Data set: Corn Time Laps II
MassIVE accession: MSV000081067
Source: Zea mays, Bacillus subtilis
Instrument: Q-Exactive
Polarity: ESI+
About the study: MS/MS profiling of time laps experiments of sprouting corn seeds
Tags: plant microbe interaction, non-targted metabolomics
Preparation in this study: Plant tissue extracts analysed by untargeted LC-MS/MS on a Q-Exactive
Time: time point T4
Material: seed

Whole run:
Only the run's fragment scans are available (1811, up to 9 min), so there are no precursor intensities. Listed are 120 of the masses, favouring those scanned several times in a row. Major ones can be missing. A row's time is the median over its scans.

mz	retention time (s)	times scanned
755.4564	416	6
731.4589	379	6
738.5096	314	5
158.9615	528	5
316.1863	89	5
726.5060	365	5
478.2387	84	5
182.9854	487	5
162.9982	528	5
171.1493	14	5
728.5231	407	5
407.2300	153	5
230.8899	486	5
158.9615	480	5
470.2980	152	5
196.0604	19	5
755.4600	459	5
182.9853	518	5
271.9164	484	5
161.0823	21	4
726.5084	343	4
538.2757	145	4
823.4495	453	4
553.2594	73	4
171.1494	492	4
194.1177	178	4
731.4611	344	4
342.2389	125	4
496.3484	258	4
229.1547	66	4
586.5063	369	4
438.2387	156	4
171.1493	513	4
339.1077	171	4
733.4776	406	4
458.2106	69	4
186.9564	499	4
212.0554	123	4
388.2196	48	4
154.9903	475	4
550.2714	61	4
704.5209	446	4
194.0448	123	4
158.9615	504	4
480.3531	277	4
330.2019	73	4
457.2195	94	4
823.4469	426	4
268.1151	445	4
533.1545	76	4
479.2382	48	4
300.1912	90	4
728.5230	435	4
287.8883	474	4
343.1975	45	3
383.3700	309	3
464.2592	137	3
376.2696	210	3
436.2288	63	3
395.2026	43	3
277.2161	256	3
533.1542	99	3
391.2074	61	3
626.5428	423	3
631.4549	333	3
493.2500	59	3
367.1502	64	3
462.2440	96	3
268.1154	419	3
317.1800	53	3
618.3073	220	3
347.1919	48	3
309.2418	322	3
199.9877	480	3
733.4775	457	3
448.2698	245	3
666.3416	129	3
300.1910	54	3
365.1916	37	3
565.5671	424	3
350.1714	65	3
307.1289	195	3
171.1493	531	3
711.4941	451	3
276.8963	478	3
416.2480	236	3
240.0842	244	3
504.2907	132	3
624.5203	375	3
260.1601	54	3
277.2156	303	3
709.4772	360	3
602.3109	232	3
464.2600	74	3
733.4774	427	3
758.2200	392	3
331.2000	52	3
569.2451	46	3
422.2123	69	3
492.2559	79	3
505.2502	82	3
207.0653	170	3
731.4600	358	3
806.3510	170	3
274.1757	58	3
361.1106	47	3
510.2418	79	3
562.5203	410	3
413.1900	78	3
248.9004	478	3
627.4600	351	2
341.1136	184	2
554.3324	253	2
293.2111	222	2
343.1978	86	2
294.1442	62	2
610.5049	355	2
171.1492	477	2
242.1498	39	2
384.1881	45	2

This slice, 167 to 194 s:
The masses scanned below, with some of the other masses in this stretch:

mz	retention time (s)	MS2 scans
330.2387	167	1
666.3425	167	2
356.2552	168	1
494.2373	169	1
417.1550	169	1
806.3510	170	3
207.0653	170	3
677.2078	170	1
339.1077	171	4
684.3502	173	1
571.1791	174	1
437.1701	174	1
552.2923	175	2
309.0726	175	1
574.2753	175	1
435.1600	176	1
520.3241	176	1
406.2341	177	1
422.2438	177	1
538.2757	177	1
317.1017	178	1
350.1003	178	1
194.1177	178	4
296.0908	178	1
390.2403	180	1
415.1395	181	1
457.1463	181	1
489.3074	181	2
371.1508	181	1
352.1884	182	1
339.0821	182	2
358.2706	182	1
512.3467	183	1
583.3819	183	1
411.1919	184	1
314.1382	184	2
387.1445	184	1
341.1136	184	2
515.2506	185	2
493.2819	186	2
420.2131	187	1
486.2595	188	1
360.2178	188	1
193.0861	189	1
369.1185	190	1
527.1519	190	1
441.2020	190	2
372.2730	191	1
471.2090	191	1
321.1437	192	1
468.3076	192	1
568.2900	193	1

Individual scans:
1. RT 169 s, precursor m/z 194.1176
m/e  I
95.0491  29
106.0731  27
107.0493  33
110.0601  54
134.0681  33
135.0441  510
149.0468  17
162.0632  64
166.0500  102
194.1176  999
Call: Assigned ions: 135.0441 C8H7O2+, 110.0601 C6H8NO+, 107.0493 C7H7O+, 95.0491 C6H7O+. The ion is C11H16NO2+. Confidence 1.00.

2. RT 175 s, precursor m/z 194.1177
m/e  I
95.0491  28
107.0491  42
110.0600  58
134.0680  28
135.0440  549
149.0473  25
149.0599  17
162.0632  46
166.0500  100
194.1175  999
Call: Peaks explained: 135.0440 C8H7O2+, 110.0600 C6H8NO+, 107.0491 C7H7O+. The ion is C11H16NO2+. Confidence 1.00.

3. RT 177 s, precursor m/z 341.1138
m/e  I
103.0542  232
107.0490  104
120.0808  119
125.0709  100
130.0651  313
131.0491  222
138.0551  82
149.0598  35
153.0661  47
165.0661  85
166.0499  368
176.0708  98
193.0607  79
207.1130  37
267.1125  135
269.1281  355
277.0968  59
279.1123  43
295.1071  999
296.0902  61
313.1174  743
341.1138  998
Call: Assigned product ions: 313.1174 C17H17N2O4+, 295.1071 C17H15N2O3+, 269.1281 C16H17N2O2+, 166.0499 C8H8NO3+, 130.0651 C9H8N+, 103.0542 C8H7+. Level 4: C18H16N2O5 | [M+H]+.

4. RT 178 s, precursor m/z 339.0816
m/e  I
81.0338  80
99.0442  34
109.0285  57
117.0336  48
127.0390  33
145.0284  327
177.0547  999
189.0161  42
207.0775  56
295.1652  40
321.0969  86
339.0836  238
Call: Likely formula C17H16O6 ([M+Na]+, ion C17H16NaO6+). Another ion of the same compound would help confirm this. Confidence 0.74.

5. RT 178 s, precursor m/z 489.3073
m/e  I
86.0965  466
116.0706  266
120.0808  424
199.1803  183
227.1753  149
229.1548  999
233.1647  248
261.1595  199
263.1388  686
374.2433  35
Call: Assigned product ions: 263.1388 C14H19N2O3+, 229.1548 C11H21N2O3+, 120.0808 C8H10N+, 86.0965 C5H12N+. Likely formula C26H40N4O5 ([M+H]+, ion C26H41N4O5+). Confidence 0.80.

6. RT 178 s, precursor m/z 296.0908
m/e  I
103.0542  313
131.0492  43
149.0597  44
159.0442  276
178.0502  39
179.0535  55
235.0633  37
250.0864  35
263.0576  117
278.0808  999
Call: Assigned ions: 278.0808 C17H12NO3+, 159.0442 C10H7O2+, 103.0542 C8H7+. Likely formula C17H13NO4 ([M+H]+, ion C17H14NO4+). Confidence 0.96.

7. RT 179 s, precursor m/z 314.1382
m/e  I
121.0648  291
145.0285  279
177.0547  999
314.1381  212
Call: The ion is C18H20NO4+. Confidence 1.00.

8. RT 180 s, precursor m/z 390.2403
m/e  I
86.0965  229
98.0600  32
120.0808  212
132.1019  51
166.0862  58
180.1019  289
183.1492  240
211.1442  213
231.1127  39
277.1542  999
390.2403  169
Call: Assigned product ions: 277.1542 C15H21N2O3+, 183.1492 C10H19N2O+, 180.1019 C10H14NO2+, 86.0965 C5H12N+. Likely formula C21H31N3O4 ([M+H]+, ion C21H32N3O4+). Confidence 1.00.
Possible structures for C21H31N3O4 [M+H]+ (probability):
  COC(=O)C(Cc1ccccc1)NC(=O)C1CCCN1C(=O)C(N)CC(C)C (in silico): 0.18
  CCC(C)C(N)C(=O)N1CCCC1C(=O)NC(Cc1ccccc1)C(=O)OC (in silico): 0.03
  not listed: 0.79

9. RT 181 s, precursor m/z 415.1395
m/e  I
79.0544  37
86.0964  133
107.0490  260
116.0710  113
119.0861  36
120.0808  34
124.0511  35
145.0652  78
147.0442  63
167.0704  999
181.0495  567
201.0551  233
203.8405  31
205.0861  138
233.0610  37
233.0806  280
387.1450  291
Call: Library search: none. Candidate ion formulas, none certain: C23H19N4O4+ 0.19. Neutral losses: CO to 387.1450. By mass alone: 116.0710 C5H10NO2+, 86.0964 C5H12N+.

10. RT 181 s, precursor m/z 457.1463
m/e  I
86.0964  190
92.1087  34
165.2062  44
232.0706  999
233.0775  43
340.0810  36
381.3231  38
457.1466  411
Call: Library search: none. No confident formula. By mass alone: 86.0964 C5H12N+. Commonly read as 86.0964 (leucine or isoleucine immonium), though other structures fit.

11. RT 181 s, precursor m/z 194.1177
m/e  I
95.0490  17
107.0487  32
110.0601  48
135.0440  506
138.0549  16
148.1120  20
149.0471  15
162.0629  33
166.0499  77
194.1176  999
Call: Fragment formulas: 135.0440 C8H7O2+, 110.0601 C6H8NO+, 107.0487 C7H7O+. The ion is C11H16NO2+. Confidence 0.99.

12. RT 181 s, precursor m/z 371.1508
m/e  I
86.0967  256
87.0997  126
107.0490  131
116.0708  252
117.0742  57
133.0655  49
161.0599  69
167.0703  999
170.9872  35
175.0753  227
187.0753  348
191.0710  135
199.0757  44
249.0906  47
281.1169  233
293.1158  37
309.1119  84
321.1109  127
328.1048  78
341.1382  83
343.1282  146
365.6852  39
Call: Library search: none. No confident formula. By mass alone: 116.0708 C5H10NO2+, 86.0967 C5H12N+. Commonly read as 86.0967 (leucine or isoleucine immonium), though other structures fit.

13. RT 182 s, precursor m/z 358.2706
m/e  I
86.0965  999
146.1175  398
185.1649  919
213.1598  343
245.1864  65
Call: Assigned ions: 185.1649 C10H21N2O+, 146.1175 C7H16NO2+, 86.0965 C5H12N+. Likely formula C18H35N3O4 ([M+H]+, ion C18H36N3O4+). Confidence 0.98.

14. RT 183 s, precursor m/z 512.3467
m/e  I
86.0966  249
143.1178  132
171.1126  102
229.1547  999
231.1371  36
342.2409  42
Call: Assigned product ions: 229.1547 C11H21N2O3+, 143.1178 C7H15N2O+, 86.0966 C5H12N+. Likely formula C25H45N5O6 ([M+H]+, ion C25H46N5O6+). Confidence 0.98.

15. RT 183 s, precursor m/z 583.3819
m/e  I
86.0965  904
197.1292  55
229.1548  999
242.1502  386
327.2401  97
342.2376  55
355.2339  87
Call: Fragment formulas: 355.2339 C17H31N4O4+, 327.2401 C16H31N4O3+, 242.1502 C11H20N3O3+, 229.1548 C11H21N2O3+, 197.1292 C10H17N2O2+, 86.0965 C5H12N+. Likely formula C28H50N6O7 ([M+H]+, ion C28H51N6O7+). Confidence 0.87.

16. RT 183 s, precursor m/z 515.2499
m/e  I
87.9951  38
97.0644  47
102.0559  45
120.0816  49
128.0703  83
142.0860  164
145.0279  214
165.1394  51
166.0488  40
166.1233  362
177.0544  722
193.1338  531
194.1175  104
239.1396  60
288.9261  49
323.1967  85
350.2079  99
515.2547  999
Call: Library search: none. No confident formula. By mass alone: 166.1233 C10H16NO+, 165.1394 C10H17N2+, 120.0816 C8H10N+, 102.0559 C4H8NO2+.

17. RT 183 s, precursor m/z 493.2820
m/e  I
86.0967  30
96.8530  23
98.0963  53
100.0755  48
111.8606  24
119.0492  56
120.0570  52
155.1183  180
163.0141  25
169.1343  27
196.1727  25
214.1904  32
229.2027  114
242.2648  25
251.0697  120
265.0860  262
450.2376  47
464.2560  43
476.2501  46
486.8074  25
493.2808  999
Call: Fragments: 265.0860 C17H13O3+, 251.0697 C16H11O3+, 155.1183 C8H15N2O+. [M+H]+ of C28H36N4O4; a weak lead is O=C1C2c3cc(ccc3OC2c2ccc(O)cc2)C2CC(O)=NCCCN1CCCCNCCCN2 or something close to it. Confidence 0.51.
Possible structures for C28H36N4O4 [M+H]+ (probability):
  O=C1C2c3cc(ccc3OC2c2ccc(O)cc2)C2CC(O)=NCCCN1CCCCNCCCN2: 0.35
  O=C1CC2NCCCNCCCCN(CCCN1)C(=O)C=Cc1ccc(O)c(c1)Oc1ccc2cc1: 0.12
  O=C1CC2NCCCNCCCCN(CCCN1)C(=O)C1c3c(cccc32)OC1c1ccc(O)cc1: 0.11
  O=C1CC2NCCCCNCCCN(CCCN1)C(=O)C1c3cc2ccc3OC1c1ccc(O)cc1: 0.06
  not listed: 0.36

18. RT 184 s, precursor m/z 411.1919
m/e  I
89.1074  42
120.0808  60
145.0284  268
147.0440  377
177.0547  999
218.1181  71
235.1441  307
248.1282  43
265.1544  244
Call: Peaks explained: 235.1441 C13H19N2O2+, 177.0547 C10H9O3+, 147.0440 C9H7O2+, 145.0284 C9H5O2+. [M+H]+ of C23H26N2O5, probably COc1cc(C=CC(=O)NCCCCNC(=O)C=Cc2ccc(O)cc2)ccc1O. Confidence 0.73.
Possible structures for C23H26N2O5 [M+H]+ (probability):
  COc1cc(C=CC(=O)NCCCCNC(=O)C=Cc2ccc(O)cc2)ccc1O: 0.73
  Coumaroyl feruloylputrescine, COc1cc(C=CC(=O)N(CCCCN)C(=O)C=Cc2ccc(O)cc2)ccc1O: 0.04
  not listed: 0.23

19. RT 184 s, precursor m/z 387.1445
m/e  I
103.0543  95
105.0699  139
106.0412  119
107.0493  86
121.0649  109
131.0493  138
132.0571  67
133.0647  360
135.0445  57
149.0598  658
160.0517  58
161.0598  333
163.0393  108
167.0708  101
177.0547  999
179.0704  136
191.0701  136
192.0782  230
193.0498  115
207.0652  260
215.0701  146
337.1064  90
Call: Assigned product ions: 177.0547 C10H9O3+, 149.0598 C9H9O2+, 133.0647 C9H9O+. The ion is C21H23O7+. Confidence 1.00.

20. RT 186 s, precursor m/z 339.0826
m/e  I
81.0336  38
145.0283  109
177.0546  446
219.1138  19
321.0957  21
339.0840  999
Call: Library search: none. Candidate ion formulas, none certain: C12H20O9P+ 0.18.

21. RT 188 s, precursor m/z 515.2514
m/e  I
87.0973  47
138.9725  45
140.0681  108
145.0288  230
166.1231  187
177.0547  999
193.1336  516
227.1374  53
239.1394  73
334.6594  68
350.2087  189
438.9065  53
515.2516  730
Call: Peaks explained: 350.2087 C18H28N3O4+, 239.1394 C12H19N2O3+, 193.1336 C11H17N2O+, 177.0547 C10H9O3+, 166.1231 C10H16NO+, 145.0288 C9H5O2+. Best ion formula, uncertain: C26H35N4O7+. Confidence 0.50.

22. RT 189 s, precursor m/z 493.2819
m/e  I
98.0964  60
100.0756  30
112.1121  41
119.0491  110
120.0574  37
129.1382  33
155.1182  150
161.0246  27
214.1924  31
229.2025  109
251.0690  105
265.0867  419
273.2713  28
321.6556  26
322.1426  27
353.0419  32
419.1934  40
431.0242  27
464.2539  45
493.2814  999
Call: Assigned product ions: 464.2539 C27H34N3O4+, 265.0867 C17H13O3+, 229.2025 C11H25N4O+, 155.1182 C8H15N2O+, 119.0491 C8H7O+, 98.0964 C6H12N+. [M+H]+ of C28H36N4O4; a weak lead is O=C1C2c3cc(ccc3OC2c2ccc(O)cc2)C2CC(O)=NCCCN1CCCCNCCCN2 or something close to it. Confidence 0.52.
Possible structures for C28H36N4O4 [M+H]+ (probability):
  O=C1C2c3cc(ccc3OC2c2ccc(O)cc2)C2CC(O)=NCCCN1CCCCNCCCN2: 0.35
  O=C1CC2NCCCNCCCCN(CCCN1)C(=O)C=Cc1ccc(O)c(c1)Oc1ccc2cc1: 0.12
  O=C1CC2NCCCNCCCCN(CCCN1)C(=O)C1c3c(cccc32)OC1c1ccc(O)cc1: 0.11
  O=C1CC2NCCCCNCCCN(CCCN1)C(=O)C1c3cc2ccc3OC1c1ccc(O)cc1: 0.06
  not listed: 0.36

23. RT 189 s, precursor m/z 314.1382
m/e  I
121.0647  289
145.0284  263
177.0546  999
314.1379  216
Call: Fragment formulas: 177.0546 C10H9O3+, 121.0647 C8H9O+. [M+H]+, C18H19NO4, COc1cc(C=CC(=O)NCCc2ccc(O)cc2)ccc1O, feruloyltyramine [level 2]

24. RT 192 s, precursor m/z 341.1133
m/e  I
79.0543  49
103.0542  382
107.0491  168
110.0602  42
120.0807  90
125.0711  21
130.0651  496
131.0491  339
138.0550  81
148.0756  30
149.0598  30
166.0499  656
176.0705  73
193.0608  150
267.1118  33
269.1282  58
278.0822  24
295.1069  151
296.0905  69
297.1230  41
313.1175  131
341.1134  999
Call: Peaks explained: 295.1069 C17H15N2O3+, 166.0499 C8H8NO3+, 131.0491 C9H7O+, 130.0651 C9H8N+, 107.0491 C7H7O+, 103.0542 C8H7+. Best ion formula, uncertain: C18H17N2O5+. Confidence 0.66.

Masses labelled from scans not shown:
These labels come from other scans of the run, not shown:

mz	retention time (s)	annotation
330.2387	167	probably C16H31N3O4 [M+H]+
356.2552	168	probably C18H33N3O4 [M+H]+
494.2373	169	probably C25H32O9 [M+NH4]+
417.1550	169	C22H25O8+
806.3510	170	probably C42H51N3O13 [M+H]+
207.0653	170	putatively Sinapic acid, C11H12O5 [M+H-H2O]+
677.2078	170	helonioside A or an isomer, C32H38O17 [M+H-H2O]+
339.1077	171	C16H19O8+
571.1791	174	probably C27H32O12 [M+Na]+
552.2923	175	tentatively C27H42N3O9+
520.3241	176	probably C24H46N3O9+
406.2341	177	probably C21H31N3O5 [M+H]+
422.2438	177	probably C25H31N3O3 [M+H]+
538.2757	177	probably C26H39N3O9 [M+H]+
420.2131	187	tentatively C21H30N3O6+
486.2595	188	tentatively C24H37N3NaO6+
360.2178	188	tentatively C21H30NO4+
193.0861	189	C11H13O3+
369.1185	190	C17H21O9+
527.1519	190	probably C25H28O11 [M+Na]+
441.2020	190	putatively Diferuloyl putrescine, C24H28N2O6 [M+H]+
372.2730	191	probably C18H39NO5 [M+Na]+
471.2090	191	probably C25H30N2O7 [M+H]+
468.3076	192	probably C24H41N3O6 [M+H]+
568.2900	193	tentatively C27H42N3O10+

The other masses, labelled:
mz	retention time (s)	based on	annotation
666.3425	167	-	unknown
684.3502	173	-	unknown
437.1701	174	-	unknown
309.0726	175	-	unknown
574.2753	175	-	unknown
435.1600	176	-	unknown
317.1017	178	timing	probably [M+H]+ of the molecule that gives 339.0821 (C17H16O6)
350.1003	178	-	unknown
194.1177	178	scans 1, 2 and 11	C11H16NO2+
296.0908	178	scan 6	probably C17H13NO4 [M+H]+
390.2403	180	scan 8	probably C21H31N3O4 [M+H]+
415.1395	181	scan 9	unknown
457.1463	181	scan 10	unknown
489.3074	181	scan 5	probably C26H40N4O5 [M+H]+
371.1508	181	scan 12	unknown
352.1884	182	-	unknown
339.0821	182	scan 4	probably C17H16O6 [M+Na]+
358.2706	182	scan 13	probably C18H35N3O4 [M+H]+
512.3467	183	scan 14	probably C25H45N5O6 [M+H]+
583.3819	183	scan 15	probably C28H50N6O7 [M+H]+
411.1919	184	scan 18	likely COc1cc(C=CC(=O)NCCCCNC(=O)C=Cc2ccc(O)cc2)ccc1O, C23H26N2O5 [M+H]+
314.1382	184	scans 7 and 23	putatively feruloyltyramine, C18H19NO4 [M+H]+
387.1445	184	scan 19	C21H23O7+
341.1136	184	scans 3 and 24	probably C18H16N2O5 [M+H]+
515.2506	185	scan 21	tentatively C26H35N4O7+
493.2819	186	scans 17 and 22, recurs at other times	tentatively O=C1C2c3cc(ccc3OC2c2ccc(O)cc2)C2CC(O)=NCCCN1CCCCNCCCN2 or an isomer, C28H36N4O4 [M+H]+ (perhaps background, or a peak's tail)
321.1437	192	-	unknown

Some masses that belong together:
- At 182 s, 2 masses probably come from one molecule, C17H16O6: 339.0821 [M+Na]+ and 317.1017 [M+H]+.